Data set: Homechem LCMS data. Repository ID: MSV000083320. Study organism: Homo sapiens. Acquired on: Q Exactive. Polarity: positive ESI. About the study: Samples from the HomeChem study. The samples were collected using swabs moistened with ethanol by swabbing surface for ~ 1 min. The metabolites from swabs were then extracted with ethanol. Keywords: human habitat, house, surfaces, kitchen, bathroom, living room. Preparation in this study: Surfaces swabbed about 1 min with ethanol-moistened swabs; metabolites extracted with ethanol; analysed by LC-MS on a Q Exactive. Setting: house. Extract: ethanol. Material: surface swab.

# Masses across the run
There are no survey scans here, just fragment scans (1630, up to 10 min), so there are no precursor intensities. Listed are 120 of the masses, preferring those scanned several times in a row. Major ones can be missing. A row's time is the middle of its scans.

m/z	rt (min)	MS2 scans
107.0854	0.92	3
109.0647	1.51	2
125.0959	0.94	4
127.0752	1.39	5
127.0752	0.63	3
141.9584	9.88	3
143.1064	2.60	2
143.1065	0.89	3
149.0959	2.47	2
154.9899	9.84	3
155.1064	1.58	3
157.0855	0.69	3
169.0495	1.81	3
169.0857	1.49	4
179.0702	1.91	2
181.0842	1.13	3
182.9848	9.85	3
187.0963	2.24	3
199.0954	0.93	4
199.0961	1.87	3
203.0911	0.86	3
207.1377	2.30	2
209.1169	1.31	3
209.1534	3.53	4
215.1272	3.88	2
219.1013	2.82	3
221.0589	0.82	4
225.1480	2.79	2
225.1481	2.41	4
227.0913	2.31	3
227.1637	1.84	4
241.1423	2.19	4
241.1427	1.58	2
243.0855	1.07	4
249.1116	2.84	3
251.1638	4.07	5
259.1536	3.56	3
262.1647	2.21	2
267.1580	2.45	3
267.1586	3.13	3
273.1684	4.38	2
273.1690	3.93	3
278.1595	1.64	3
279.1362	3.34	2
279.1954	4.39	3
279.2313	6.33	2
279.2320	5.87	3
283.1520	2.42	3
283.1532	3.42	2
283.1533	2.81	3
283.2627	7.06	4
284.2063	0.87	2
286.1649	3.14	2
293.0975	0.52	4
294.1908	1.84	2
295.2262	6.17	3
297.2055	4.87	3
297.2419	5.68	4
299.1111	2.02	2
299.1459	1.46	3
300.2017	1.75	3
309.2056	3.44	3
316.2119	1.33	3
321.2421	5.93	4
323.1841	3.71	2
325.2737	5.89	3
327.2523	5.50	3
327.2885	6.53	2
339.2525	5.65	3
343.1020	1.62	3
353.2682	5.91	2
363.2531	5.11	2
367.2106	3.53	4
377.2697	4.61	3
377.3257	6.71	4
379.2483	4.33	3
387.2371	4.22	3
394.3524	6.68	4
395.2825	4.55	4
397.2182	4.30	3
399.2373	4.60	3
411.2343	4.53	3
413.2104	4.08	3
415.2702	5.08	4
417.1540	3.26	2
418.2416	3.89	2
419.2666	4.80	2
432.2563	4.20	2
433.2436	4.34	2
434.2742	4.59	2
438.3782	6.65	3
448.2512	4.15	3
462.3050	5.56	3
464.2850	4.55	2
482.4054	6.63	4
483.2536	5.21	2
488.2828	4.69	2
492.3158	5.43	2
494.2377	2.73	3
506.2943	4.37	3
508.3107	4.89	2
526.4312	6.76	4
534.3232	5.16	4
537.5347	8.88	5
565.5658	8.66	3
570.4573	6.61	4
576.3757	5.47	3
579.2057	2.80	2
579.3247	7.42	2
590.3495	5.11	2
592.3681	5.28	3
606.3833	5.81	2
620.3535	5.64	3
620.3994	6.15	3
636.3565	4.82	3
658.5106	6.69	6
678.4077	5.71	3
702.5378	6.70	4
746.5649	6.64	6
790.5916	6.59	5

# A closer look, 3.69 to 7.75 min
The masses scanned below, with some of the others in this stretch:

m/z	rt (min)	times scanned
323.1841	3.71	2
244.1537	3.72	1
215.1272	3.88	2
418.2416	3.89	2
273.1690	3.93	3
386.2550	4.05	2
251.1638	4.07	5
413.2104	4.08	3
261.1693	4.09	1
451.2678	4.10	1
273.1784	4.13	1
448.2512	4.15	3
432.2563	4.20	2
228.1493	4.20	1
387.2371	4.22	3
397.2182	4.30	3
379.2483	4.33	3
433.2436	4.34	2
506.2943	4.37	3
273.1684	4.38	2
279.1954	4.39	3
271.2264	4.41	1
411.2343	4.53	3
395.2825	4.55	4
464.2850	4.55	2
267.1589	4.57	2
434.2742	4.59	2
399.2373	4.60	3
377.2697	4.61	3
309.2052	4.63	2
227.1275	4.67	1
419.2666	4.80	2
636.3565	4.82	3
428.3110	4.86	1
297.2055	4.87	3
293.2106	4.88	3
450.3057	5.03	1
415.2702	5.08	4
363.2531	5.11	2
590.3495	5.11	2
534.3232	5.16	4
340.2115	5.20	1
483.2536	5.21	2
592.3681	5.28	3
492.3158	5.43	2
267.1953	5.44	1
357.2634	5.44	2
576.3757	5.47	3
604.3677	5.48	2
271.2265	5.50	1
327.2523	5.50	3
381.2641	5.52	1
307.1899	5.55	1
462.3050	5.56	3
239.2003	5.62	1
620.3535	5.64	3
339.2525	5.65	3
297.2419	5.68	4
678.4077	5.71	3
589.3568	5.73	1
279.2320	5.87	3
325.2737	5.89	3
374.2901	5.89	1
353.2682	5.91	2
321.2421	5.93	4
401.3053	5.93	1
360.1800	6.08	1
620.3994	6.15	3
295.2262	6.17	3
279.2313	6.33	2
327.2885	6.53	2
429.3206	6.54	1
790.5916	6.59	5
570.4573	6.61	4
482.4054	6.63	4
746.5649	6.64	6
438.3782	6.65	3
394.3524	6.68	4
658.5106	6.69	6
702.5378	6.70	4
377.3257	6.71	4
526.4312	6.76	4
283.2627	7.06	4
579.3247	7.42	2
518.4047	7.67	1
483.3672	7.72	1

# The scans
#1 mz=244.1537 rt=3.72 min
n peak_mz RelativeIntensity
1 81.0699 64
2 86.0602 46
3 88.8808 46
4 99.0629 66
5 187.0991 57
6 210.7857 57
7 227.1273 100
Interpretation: Ion formula C12H22NO4+; adduct and structure open.

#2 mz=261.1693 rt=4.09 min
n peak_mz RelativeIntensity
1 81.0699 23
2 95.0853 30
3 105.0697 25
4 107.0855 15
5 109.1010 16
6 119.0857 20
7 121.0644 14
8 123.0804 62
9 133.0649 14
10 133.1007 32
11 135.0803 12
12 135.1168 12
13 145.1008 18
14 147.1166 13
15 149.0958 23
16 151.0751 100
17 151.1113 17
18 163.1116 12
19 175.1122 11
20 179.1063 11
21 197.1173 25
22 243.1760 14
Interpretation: Ion C13H25O5+, likely [M+H]+ of C13H24O5; structure open. A better scan would help confirm this. Confidence 0.91.
Peak formulas, by exact mass:
81.0699: C6H9+
95.0853: C7H11+
105.0697: C8H9+
107.0855: C8H11+
109.1010: C8H13+
119.0857: C9H11+
121.0644: C8H9O+
133.0649: C9H9O+
133.1007: C10H13+
135.1168: C10H15+
145.1008: C11H13+
147.1166: C11H15+
149.0958: C10H13O+
151.1113: C10H15O+
163.1116: C11H15O+
175.1122: C12H15O+
179.1063: C11H15O2+
197.1173: C11H17O3+
Candidates for C13H24O5 [M+H]+, with the chance of each:
CCOC(=O)CCCCC(O)CCC(=O)OCC (in silico) (11%)
something else (89%)

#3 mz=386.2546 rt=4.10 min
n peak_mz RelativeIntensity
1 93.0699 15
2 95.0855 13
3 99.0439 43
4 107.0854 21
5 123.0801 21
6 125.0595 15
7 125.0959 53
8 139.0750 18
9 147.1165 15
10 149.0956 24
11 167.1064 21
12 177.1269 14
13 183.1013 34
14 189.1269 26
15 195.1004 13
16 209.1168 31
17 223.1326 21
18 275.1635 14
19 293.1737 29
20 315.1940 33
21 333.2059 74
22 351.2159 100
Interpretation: Ion formula probably C20H36NO6+. Confidence 0.85.
Peak formulas, by exact mass:
93.0699: C7H9+
95.0855: C7H11+
99.0439: C5H7O2+
107.0854: C8H11+
125.0595: C7H9O2+
139.0750: C8H11O2+
147.1165: C11H15+
149.0956: C10H13O+
167.1064: C10H15O2+
177.1269: C12H17O+
183.1013: C10H15O3+
189.1269: C13H17O+
195.1004: C11H15O3+
209.1168: C12H17O3+
223.1326: C13H19O3+
275.1635: C17H23O3+
293.1737: C17H25O4+
315.1940: C20H27O3+
333.2059: C20H29O4+
351.2159: C20H31O5+

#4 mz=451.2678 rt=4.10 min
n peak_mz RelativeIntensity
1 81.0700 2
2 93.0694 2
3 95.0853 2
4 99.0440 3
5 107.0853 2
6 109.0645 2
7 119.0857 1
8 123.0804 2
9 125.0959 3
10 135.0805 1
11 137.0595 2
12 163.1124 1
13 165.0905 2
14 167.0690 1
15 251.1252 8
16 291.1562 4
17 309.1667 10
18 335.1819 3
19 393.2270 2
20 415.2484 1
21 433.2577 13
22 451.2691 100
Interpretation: Precursor loses H2O to 433.2577. Low-mass fragments fit 119.0857 C9H11+, 109.0645 C7H9O+, 107.0853 C8H11+, 99.0440 C5H7O2+, 95.0853 C7H11+, 93.0694 C7H9+, 81.0700 C6H9+.

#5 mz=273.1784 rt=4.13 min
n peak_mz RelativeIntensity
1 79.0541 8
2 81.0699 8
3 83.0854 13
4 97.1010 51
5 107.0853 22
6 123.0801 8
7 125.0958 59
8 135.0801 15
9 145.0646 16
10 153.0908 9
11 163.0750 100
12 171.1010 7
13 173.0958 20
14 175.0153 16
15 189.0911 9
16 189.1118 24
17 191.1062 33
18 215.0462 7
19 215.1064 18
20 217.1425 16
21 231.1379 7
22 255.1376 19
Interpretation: Unassigned.

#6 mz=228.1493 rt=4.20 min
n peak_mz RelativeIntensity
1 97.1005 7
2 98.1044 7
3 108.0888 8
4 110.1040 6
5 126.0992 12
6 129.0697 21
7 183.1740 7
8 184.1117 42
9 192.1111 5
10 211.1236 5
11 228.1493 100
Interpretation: Ion formula probably C14H18N3+. This spectrum alone may not be enough to confirm it. Confidence 0.71.
Peak formulas, by exact mass:
97.1005: C7H13+
129.0697: C10H9+
184.1117: C13H14N+
211.1236: C14H15N2+
228.1493: C14H18N3+ precursor

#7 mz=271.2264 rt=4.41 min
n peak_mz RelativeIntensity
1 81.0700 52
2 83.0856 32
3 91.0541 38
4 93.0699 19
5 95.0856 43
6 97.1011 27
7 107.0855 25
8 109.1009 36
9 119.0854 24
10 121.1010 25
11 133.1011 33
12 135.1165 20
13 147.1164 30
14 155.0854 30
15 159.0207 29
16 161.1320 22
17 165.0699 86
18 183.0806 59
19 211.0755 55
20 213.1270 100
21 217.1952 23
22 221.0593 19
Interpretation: Ion formula probably C16H31O3+. This spectrum alone may not be enough to confirm it. Confidence 0.68.
Peak formulas, by exact mass:
81.0700: C6H9+
83.0856: C6H11+
91.0541: C7H7+
93.0699: C7H9+
95.0856: C7H11+
97.1011: C7H13+
107.0855: C8H11+
109.1009: C8H13+
119.0854: C9H11+
133.1011: C10H13+
135.1165: C10H15+
147.1164: C11H15+
217.1952: C16H25+

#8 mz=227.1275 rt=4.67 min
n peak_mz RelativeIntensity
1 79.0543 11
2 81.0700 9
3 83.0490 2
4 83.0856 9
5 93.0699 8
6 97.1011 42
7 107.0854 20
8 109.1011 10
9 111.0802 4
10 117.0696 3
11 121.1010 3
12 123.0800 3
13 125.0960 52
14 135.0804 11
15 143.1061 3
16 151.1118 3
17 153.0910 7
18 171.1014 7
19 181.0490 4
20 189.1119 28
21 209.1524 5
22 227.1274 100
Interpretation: Ion formula C12H19O4+; adduct and structure open. Confidence 1.00.
Peak formulas, by exact mass:
79.0543: C6H7+
81.0700: C6H9+
83.0490: C5H7O+
83.0856: C6H11+
93.0699: C7H9+
97.1011: C7H13+
107.0854: C8H11+
109.1011: C8H13+
111.0802: C7H11O+
117.0696: C9H9+
143.1061: C8H15O2+
151.1118: C10H15O+
153.0910: C9H13O2+
171.1014: C9H15O3+
189.1119: C9H17O4+
227.1274: C12H19O4+ precursor

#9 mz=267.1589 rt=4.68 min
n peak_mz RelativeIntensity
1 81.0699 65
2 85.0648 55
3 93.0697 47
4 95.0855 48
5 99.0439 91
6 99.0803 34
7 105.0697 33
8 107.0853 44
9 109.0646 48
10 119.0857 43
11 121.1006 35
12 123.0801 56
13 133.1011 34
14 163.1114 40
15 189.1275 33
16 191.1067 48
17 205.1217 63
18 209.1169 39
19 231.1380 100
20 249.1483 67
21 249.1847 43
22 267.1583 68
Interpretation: Ion formula C15H23O4+; adduct and structure open. Confidence 1.00.
Peak formulas, by exact mass:
81.0699: C6H9+
85.0648: C5H9O+
93.0697: C7H9+
95.0855: C7H11+
99.0439: C5H7O2+
99.0803: C6H11O+
105.0697: C8H9+
107.0853: C8H11+
109.0646: C7H9O+
119.0857: C9H11+
133.1011: C10H13+
163.1114: C11H15O+
189.1275: C13H17O+
191.1067: C12H15O2+
205.1217: C13H17O2+
209.1169: C12H17O3+
231.1380: C15H19O2+
249.1483: C15H21O3+
267.1583: C15H23O4+ precursor

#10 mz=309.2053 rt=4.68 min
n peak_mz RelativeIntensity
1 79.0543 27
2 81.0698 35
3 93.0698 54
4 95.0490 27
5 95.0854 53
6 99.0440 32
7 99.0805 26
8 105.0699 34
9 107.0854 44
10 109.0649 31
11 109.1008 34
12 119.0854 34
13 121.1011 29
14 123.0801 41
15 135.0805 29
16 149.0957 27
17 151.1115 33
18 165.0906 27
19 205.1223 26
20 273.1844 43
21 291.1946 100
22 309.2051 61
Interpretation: Ion formula C18H29O4+; adduct and structure open. Confidence 1.00.
Peak formulas, by exact mass:
79.0543: C6H7+
81.0698: C6H9+
93.0698: C7H9+
95.0490: C6H7O+
95.0854: C7H11+
99.0440: C5H7O2+
99.0805: C6H11O+
105.0699: C8H9+
107.0854: C8H11+
109.0649: C7H9O+
109.1008: C8H13+
119.0854: C9H11+
149.0957: C10H13O+
151.1115: C10H15O+
165.0906: C10H13O2+
205.1223: C13H17O2+
273.1844: C18H25O2+
291.1946: C18H27O3+
309.2051: C18H29O4+ precursor

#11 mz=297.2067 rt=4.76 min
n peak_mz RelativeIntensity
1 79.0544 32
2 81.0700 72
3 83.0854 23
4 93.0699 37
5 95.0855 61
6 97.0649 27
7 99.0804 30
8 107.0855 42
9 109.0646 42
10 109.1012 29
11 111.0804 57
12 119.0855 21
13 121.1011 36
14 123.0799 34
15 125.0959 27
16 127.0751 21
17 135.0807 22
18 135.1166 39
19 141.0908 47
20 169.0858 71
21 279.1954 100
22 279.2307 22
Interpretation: Ion C17H29O4+, likely [M+H]+ of C17H28O4; structure open. Confidence 0.78.
Peak formulas, by exact mass:
79.0544: C6H7+
81.0700: C6H9+
83.0854: C6H11+
93.0699: C7H9+
95.0855: C7H11+
97.0649: C6H9O+
99.0804: C6H11O+
107.0855: C8H11+
109.0646: C7H9O+
109.1012: C8H13+
111.0804: C7H11O+
119.0855: C9H11+
127.0751: C7H11O2+
135.1166: C10H15+
141.0908: C8H13O2+
169.0858: C9H13O3+
279.1954: C17H27O3+

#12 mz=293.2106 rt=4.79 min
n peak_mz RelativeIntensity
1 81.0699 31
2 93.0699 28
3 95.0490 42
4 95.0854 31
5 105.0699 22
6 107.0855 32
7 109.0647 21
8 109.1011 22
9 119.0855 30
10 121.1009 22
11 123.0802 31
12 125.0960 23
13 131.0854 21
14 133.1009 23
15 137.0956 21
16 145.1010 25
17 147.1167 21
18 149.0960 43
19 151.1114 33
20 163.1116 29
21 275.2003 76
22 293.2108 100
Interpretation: Ion formula C18H29O3+; adduct and structure open. Confidence 0.99.
Peak formulas, by exact mass:
81.0699: C6H9+
93.0699: C7H9+
95.0490: C6H7O+
95.0854: C7H11+
105.0699: C8H9+
107.0855: C8H11+
109.0647: C7H9O+
109.1011: C8H13+
119.0855: C9H11+
131.0854: C10H11+
133.1009: C10H13+
137.0956: C9H13O+
145.1010: C11H13+
147.1167: C11H15+
149.0960: C10H13O+
151.1114: C10H15O+
163.1116: C11H15O+
275.2003: C18H27O2+
293.2108: C18H29O3+ precursor

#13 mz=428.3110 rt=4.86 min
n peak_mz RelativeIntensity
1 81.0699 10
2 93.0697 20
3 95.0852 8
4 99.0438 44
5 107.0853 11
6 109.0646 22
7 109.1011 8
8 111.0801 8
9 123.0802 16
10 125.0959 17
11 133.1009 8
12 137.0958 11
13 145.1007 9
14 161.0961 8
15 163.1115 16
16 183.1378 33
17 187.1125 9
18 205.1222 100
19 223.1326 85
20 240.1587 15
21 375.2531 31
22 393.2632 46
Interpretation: Low-mass fragments fit 163.1115 C11H15O+, 145.1007 C11H13+, 137.0958 C9H13O+, 133.1009 C10H13+, 111.0801 C7H11O+, 109.1011 C8H13+, 109.0646 C7H9O+, 107.0853 C8H11+, 99.0438 C5H7O2+, 95.0852 C7H11+, 93.0697 C7H9+, 81.0699 C6H9+. Tentative formulas, best first: C22H42N3O5+, score 0.34.

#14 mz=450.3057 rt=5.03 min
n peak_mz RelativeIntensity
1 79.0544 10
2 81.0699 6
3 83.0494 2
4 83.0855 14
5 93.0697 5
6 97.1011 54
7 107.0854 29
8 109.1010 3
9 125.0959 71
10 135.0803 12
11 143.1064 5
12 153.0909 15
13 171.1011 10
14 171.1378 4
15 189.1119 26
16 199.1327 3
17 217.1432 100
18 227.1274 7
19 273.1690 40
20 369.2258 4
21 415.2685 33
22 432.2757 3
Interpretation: Ion formula C22H44NO8+; adduct and structure open. Confidence 0.98.
Peak formulas, by exact mass:
79.0544: C6H7+
81.0699: C6H9+
83.0855: C6H11+
93.0697: C7H9+
97.1011: C7H13+
107.0854: C8H11+
143.1064: C8H15O2+
153.0909: C9H13O2+
171.1011: C9H15O3+
171.1378: C10H19O2+
189.1119: C9H17O4+
217.1432: C11H21O4+
227.1274: C12H19O4+
273.1690: C14H25O5+
369.2258: C20H33O6+
415.2685: C22H39O7+

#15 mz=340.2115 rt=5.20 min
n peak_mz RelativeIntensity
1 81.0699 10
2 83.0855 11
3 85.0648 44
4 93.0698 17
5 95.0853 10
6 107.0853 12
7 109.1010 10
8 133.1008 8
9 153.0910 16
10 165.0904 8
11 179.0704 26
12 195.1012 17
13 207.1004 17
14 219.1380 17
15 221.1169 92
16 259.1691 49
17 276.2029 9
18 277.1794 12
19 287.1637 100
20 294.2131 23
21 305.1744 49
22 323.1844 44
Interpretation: Ion C18H30NO5+, likely [M+NH4]+ of C18H26O5; structure open. Confidence 0.95.
Peak formulas, by exact mass:
81.0699: C6H9+
83.0855: C6H11+
85.0648: C5H9O+
93.0698: C7H9+
95.0853: C7H11+
107.0853: C8H11+
109.1010: C8H13+
133.1008: C10H13+
153.0910: C9H13O2+
165.0904: C10H13O2+
179.0704: C10H11O3+
195.1012: C11H15O3+
207.1004: C12H15O3+
219.1380: C14H19O2+
221.1169: C13H17O3+
259.1691: C17H23O2+
277.1794: C17H25O3+
287.1637: C18H23O3+
305.1744: C18H25O4+
323.1844: C18H27O5+

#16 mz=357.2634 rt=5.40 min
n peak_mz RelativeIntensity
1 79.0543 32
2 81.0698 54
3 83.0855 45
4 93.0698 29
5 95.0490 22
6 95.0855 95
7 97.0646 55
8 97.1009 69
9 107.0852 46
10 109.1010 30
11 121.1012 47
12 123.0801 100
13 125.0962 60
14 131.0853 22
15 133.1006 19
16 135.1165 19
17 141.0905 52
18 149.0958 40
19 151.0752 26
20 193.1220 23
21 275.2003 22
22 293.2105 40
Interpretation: Ion C20H37O5+, likely [M+H]+ of C20H36O5; structure open. Confidence 0.74.
Peak formulas, by exact mass:
79.0543: C6H7+
81.0698: C6H9+
83.0855: C6H11+
93.0698: C7H9+
95.0490: C6H7O+
95.0855: C7H11+
97.0646: C6H9O+
97.1009: C7H13+
107.0852: C8H11+
109.1010: C8H13+
131.0853: C10H11+
133.1006: C10H13+
135.1165: C10H15+
141.0905: C8H13O2+
149.0958: C10H13O+
151.0752: C9H11O2+
193.1220: C12H17O2+
275.2003: C18H27O2+
293.2105: C18H29O3+

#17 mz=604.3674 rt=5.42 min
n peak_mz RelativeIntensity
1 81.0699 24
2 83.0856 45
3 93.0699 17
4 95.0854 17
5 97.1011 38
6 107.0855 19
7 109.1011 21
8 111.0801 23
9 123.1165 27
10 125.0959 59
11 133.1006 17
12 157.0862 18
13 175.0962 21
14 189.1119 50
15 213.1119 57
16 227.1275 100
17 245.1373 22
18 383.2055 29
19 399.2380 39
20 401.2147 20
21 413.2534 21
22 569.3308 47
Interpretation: Ion C30H54NO11+, likely [M+NH4]+ of C30H50O11; structure open. Confidence 0.98. Class: Glycerolipids.
Peak formulas, by exact mass:
81.0699: C6H9+
83.0856: C6H11+
93.0699: C7H9+
95.0854: C7H11+
97.1011: C7H13+
107.0855: C8H11+
109.1011: C8H13+
111.0801: C7H11O+
123.1165: C9H15+
133.1006: C10H13+
157.0862: C8H13O3+
175.0962: C8H15O4+
189.1119: C9H17O4+
213.1119: C11H17O4+
227.1275: C12H19O4+
245.1373: C12H21O5+
383.2055: C20H31O7+
399.2380: C21H35O7+
401.2147: C20H33O8+
413.2534: C22H37O7+
569.3308: C30H49O10+

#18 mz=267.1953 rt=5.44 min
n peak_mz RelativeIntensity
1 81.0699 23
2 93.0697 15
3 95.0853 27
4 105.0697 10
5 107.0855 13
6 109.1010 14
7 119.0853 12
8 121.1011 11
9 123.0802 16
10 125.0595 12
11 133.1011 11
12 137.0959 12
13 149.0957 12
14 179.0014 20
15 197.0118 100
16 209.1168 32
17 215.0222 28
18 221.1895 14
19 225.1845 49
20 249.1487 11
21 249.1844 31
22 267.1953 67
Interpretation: Ion formula C16H27O3+; adduct and structure open. Confidence 0.99.
Peak formulas, by exact mass:
81.0699: C6H9+
93.0697: C7H9+
95.0853: C7H11+
105.0697: C8H9+
107.0855: C8H11+
109.1010: C8H13+
119.0853: C9H11+
125.0595: C7H9O2+
133.1011: C10H13+
137.0959: C9H13O+
149.0957: C10H13O+
209.1168: C12H17O3+
221.1895: C15H25O+
225.1845: C14H25O2+
249.1844: C16H25O2+
267.1953: C16H27O3+ precursor

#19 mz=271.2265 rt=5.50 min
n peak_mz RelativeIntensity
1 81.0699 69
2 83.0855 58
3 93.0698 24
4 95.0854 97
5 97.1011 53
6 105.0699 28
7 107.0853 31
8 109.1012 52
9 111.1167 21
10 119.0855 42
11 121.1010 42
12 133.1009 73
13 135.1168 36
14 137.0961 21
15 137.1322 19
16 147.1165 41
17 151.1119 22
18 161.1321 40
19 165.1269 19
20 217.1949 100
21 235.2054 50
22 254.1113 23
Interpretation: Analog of 12-Hydroxy lauric acid (O=C(O)CCCCCCCCCCCO); mass difference +54.0470, +C4H6. Formula C16H30O3, [M+H]+. The scaffold is a hypothesis.
Peak formulas, by exact mass:
81.0699: C6H9+
83.0855: C6H11+
93.0698: C7H9+
95.0854: C7H11+
97.1011: C7H13+
107.0853: C8H11+
109.1012: C8H13+
111.1167: C8H15+
133.1009: C10H13+
135.1168: C10H15+
137.0961: C9H13O+
137.1322: C10H17+
147.1165: C11H15+
217.1949: C16H25+
235.2054: C16H27O+

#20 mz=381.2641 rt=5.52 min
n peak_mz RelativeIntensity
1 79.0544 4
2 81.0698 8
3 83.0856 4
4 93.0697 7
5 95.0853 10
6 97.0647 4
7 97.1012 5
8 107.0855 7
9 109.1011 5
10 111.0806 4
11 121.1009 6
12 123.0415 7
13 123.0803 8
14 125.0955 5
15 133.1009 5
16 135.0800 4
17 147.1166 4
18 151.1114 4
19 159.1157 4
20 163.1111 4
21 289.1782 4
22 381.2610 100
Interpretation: Ion formula C22H37O5+; adduct and structure open. A better scan would help confirm this. Confidence 0.92.
Peak formulas, by exact mass:
79.0544: C6H7+
81.0698: C6H9+
83.0856: C6H11+
93.0697: C7H9+
95.0853: C7H11+
97.0647: C6H9O+
97.1012: C7H13+
107.0855: C8H11+
109.1011: C8H13+
111.0806: C7H11O+
133.1009: C10H13+
147.1166: C11H15+
151.1114: C10H15O+
159.1157: C12H15+
163.1111: C11H15O+
381.2610: C22H37O5+ precursor

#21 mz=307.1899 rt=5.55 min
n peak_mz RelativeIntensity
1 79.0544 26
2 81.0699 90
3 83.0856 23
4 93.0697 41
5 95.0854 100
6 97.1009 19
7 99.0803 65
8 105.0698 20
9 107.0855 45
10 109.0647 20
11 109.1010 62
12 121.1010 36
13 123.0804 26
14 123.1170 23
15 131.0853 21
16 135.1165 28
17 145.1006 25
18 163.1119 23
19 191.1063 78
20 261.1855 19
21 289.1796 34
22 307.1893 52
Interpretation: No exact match. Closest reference: FA 18:3;O2 ([M+H-H2O]+ 293.2111), shifted by +13.9793 (+O -H2). That gives C18H27O4+. Treat the relationship as a lead only.
Peak formulas, by exact mass:
79.0544: C6H7+
81.0699: C6H9+
83.0856: C6H11+
93.0697: C7H9+
95.0854: C7H11+
97.1009: C7H13+
99.0803: C6H11O+
105.0698: C8H9+
107.0855: C8H11+
109.0647: C7H9O+
109.1010: C8H13+
131.0853: C10H11+
135.1165: C10H15+
145.1006: C11H13+
163.1119: C11H15O+
191.1063: C12H15O2+
289.1796: C18H25O3+
307.1893: C18H27O4+ precursor

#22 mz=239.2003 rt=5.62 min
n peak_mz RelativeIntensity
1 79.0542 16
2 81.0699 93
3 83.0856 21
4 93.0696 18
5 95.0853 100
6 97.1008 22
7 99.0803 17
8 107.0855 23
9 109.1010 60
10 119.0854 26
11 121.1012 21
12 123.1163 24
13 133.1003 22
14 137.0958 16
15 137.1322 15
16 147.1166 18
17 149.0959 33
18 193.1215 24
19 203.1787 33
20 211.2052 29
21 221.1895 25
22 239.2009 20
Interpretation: Ion formula C15H27O2+; adduct and structure open. Confidence 1.00.
Peak formulas, by exact mass:
79.0542: C6H7+
81.0699: C6H9+
83.0856: C6H11+
93.0696: C7H9+
95.0853: C7H11+
97.1008: C7H13+
99.0803: C6H11O+
107.0855: C8H11+
109.1010: C8H13+
119.0854: C9H11+
123.1163: C9H15+
137.0958: C9H13O+
137.1322: C10H17+
203.1787: C15H23+
211.2052: C14H27O+
221.1895: C15H25O+
239.2009: C15H27O2+ precursor

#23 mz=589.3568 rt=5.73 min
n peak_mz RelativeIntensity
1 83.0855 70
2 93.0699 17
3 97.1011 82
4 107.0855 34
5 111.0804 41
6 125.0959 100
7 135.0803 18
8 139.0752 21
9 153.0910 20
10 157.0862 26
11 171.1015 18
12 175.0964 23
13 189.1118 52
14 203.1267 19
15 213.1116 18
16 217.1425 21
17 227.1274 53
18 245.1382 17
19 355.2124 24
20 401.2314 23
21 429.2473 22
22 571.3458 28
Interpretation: Ion C30H53O11+, likely [M+H]+ of C30H52O11; structure open. Confidence 0.94.
Peak formulas, by exact mass:
83.0855: C6H11+
93.0699: C7H9+
97.1011: C7H13+
107.0855: C8H11+
111.0804: C7H11O+
139.0752: C8H11O2+
153.0910: C9H13O2+
157.0862: C8H13O3+
171.1015: C9H15O3+
175.0964: C8H15O4+
189.1118: C9H17O4+
203.1267: C10H19O4+
213.1116: C11H17O4+
217.1425: C11H21O4+
227.1274: C12H19O4+
245.1382: C12H21O5+
355.2124: C19H31O6+
429.2473: C22H37O8+
571.3458: C30H51O10+

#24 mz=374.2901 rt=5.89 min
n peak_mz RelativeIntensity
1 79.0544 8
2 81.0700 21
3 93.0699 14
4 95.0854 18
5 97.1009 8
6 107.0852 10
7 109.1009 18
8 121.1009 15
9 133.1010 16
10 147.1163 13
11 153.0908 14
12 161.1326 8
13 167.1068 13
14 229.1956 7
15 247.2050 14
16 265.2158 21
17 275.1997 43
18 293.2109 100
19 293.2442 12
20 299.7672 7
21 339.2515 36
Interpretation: Ion C20H40NO5+, likely [M+NH4]+ of C20H36O5; structure open. Confidence 0.90. Class: Fatty Acyls.
Peak formulas, by exact mass:
79.0544: C6H7+
81.0700: C6H9+
93.0699: C7H9+
95.0854: C7H11+
97.1009: C7H13+
107.0852: C8H11+
109.1009: C8H13+
133.1010: C10H13+
147.1163: C11H15+
153.0908: C9H13O2+
161.1326: C12H17+
167.1068: C10H15O2+
229.1956: C17H25+
247.2050: C17H27O+
265.2158: C17H29O2+
275.1997: C18H27O2+
293.2109: C18H29O3+
339.2515: C20H35O4+

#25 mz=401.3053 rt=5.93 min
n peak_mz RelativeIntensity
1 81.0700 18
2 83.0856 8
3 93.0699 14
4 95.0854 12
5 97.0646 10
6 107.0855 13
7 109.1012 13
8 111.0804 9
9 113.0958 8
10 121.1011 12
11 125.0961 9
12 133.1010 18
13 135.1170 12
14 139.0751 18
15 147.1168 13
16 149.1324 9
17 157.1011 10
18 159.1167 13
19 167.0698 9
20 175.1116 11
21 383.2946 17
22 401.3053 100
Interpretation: Ion formula C26H41O3+; adduct and structure open. Confidence 1.00. Class: Steroids and steroid derivatives.
Peak formulas, by exact mass:
81.0700: C6H9+
83.0856: C6H11+
93.0699: C7H9+
95.0854: C7H11+
97.0646: C6H9O+
107.0855: C8H11+
109.1012: C8H13+
111.0804: C7H11O+
113.0958: C7H13O+
133.1010: C10H13+
135.1170: C10H15+
139.0751: C8H11O2+
147.1168: C11H15+
149.1324: C11H17+
157.1011: C12H13+
159.1167: C12H15+
167.0698: C9H11O3+
175.1116: C12H15O+
383.2946: C26H39O2+
401.3053: C26H41O3+ precursor
Candidates for C26H40O3 [M+H]+, with the chance of each:
CCC(=O)CCC(C)C1CCC2C3CCC4=CC(=O)CCC4(C)C3(O)CCC12C (7%)
CCC(=O)CCC(C)C1CCC2C3C(=O)C=C4CC(O)CCC4(C)C3CCC12C (in silico) (6%)
something else (87%)

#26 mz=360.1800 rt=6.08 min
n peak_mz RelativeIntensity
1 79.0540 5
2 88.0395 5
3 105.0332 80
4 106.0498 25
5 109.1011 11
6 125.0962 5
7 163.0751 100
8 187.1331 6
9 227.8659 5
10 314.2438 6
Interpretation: Ion formula C20H26NO5+; adduct and structure open. Confidence 0.92. Class: Benzene and substituted derivatives.
Peak formulas, by exact mass:
79.0540: C6H7+
105.0332: C7H5O+
109.1011: C8H13+
163.0751: C10H11O2+
187.1331: C10H19O3+

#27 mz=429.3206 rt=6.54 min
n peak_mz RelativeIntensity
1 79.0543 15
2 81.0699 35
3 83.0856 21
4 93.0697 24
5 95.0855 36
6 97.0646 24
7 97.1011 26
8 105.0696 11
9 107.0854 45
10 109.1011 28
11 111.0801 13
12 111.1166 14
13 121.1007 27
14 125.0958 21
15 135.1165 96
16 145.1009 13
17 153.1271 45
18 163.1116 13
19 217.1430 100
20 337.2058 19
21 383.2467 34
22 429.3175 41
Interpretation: Ion C24H45O6+, likely [M+H]+ of C24H44O6; structure open. Confidence 0.93.
Peak formulas, by exact mass:
79.0543: C6H7+
81.0699: C6H9+
83.0856: C6H11+
93.0697: C7H9+
95.0855: C7H11+
97.0646: C6H9O+
97.1011: C7H13+
105.0696: C8H9+
107.0854: C8H11+
109.1011: C8H13+
111.0801: C7H11O+
111.1166: C8H15+
135.1165: C10H15+
145.1009: C11H13+
153.1271: C10H17O+
163.1116: C11H15O+
217.1430: C11H21O4+
429.3175: C24H45O6+ precursor
Candidates for C24H44O6 [M+H]+, with the chance of each:
O=C(O)CCCCCCCCCCCCOC(=O)CCCCCCCCCC(=O)O (in silico) (10%)
something else (90%)

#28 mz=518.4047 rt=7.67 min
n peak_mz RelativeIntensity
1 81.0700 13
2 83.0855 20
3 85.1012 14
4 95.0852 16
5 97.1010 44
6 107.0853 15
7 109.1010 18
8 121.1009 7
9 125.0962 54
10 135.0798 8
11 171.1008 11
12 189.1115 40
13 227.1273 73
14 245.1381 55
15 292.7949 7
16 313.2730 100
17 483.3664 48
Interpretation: Ion formula C28H56NO7+; adduct and structure open. Confidence 1.00.
Peak formulas, by exact mass:
81.0700: C6H9+
83.0855: C6H11+
85.1012: C6H13+
95.0852: C7H11+
97.1010: C7H13+
107.0853: C8H11+
109.1010: C8H13+
171.1008: C9H15O3+
189.1115: C9H17O4+
227.1273: C12H19O4+
245.1381: C12H21O5+
313.2730: C19H37O3+
483.3664: C28H51O6+

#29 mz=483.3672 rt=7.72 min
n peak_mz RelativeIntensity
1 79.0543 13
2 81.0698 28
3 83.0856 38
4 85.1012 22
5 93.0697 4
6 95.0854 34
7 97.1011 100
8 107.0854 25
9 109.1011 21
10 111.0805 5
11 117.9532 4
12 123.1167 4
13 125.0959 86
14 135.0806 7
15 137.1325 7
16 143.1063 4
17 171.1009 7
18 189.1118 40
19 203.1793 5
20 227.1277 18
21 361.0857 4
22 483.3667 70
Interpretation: Ion formula probably C28H51O6+. Another ion of the same compound would help confirm this. Confidence 0.61.
Peak formulas, by exact mass:
79.0543: C6H7+
81.0698: C6H9+
83.0856: C6H11+
85.1012: C6H13+
93.0697: C7H9+
95.0854: C7H11+
97.1011: C7H13+
107.0854: C8H11+
109.1011: C8H13+
111.0805: C7H11O+
123.1167: C9H15+
137.1325: C10H17+
143.1063: C8H15O2+
171.1009: C9H15O3+
189.1118: C9H17O4+
203.1793: C15H23+
227.1277: C12H19O4+
483.3667: C28H51O6+ precursor

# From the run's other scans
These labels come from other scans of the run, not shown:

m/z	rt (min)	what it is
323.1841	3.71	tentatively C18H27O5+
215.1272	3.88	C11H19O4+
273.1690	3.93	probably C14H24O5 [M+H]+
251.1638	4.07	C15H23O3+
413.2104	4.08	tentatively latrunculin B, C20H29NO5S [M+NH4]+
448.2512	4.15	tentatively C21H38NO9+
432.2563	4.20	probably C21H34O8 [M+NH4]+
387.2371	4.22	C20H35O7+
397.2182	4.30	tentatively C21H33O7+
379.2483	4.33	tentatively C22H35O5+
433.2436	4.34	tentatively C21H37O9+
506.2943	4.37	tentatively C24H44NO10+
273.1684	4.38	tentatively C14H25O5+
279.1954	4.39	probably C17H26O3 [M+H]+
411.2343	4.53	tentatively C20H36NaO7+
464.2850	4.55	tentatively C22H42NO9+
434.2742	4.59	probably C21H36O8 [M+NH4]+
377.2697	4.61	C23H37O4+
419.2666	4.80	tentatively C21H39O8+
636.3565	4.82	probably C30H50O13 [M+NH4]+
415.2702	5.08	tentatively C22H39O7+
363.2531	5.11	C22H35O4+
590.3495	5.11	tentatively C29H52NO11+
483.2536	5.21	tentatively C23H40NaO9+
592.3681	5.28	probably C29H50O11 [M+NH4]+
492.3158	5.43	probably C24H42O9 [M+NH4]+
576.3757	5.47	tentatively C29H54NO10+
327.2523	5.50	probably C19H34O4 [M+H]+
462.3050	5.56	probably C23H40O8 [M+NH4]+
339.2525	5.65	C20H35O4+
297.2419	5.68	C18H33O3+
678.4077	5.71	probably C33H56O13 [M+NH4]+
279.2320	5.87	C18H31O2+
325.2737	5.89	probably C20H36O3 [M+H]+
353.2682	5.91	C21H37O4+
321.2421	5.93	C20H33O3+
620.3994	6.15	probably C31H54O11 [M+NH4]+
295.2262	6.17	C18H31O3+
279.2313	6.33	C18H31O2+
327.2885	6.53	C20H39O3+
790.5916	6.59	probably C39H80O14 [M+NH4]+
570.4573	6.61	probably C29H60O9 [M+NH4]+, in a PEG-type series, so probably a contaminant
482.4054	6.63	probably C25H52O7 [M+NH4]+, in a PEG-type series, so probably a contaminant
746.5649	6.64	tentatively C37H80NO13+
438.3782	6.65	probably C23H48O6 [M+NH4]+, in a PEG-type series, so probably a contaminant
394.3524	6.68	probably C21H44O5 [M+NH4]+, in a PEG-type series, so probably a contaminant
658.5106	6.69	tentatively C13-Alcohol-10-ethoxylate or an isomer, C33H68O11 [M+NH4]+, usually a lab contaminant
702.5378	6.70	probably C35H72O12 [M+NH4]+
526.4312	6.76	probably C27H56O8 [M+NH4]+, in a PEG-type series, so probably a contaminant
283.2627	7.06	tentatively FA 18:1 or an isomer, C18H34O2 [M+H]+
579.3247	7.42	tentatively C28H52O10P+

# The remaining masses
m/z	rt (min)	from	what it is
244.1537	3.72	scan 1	probably C12H22NO4+
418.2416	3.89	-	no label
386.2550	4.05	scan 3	tentatively C20H36NO6+
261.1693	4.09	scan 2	probably C13H24O5 [M+H]+
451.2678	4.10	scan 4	no label
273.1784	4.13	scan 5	no label
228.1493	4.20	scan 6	tentatively C14H18N3+
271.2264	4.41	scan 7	tentatively C16H31O3+
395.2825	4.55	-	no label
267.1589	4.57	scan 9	C15H23O4+
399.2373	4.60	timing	probably [M+H-H2O]+ of the molecule that gives 434.2742 (C21H36O8)
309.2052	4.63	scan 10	C18H29O4+
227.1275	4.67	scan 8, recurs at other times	C12H19O4+ (perhaps background, or a peak's tail)
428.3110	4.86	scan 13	no label
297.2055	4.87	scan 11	probably C17H28O4 [M+H]+
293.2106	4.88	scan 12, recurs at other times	C18H29O3+ (perhaps background, or a peak's tail)
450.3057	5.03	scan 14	C22H44NO8+
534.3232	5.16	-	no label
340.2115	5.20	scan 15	probably C18H26O5 [M+NH4]+
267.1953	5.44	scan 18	C16H27O3+
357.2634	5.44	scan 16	probably C20H36O5 [M+H]+
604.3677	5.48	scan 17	probably C30H50O11 [M+NH4]+
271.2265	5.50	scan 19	probably C16H30O3 [M+H]+
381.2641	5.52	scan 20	probably C22H37O5+
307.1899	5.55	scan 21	C18H27O4+
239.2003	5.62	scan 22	C15H27O2+
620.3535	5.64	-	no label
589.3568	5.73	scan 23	probably C30H52O11 [M+H]+
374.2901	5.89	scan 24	probably C20H36O5 [M+NH4]+
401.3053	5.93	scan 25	C26H41O3+
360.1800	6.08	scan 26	C20H26NO5+
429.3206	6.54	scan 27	probably C24H44O6 [M+H]+
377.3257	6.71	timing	probably [M+H]+ of the molecule that gives 394.3524 (C21H44O5), in a PEG-type series, so probably a contaminant
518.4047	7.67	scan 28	C28H56NO7+
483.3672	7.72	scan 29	tentatively C28H51O6+

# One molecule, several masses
- At 4.59 min, 2 masses probably come from one molecule, C21H36O8: 434.2742 [M+NH4]+ and 399.2373 [M+H-H2O]+.
- At 6.68 min, 2 masses probably come from one molecule, C21H44O5, in a PEG-type series, so probably a contaminant: 394.3524 [M+NH4]+ and 377.3257 [M+H]+.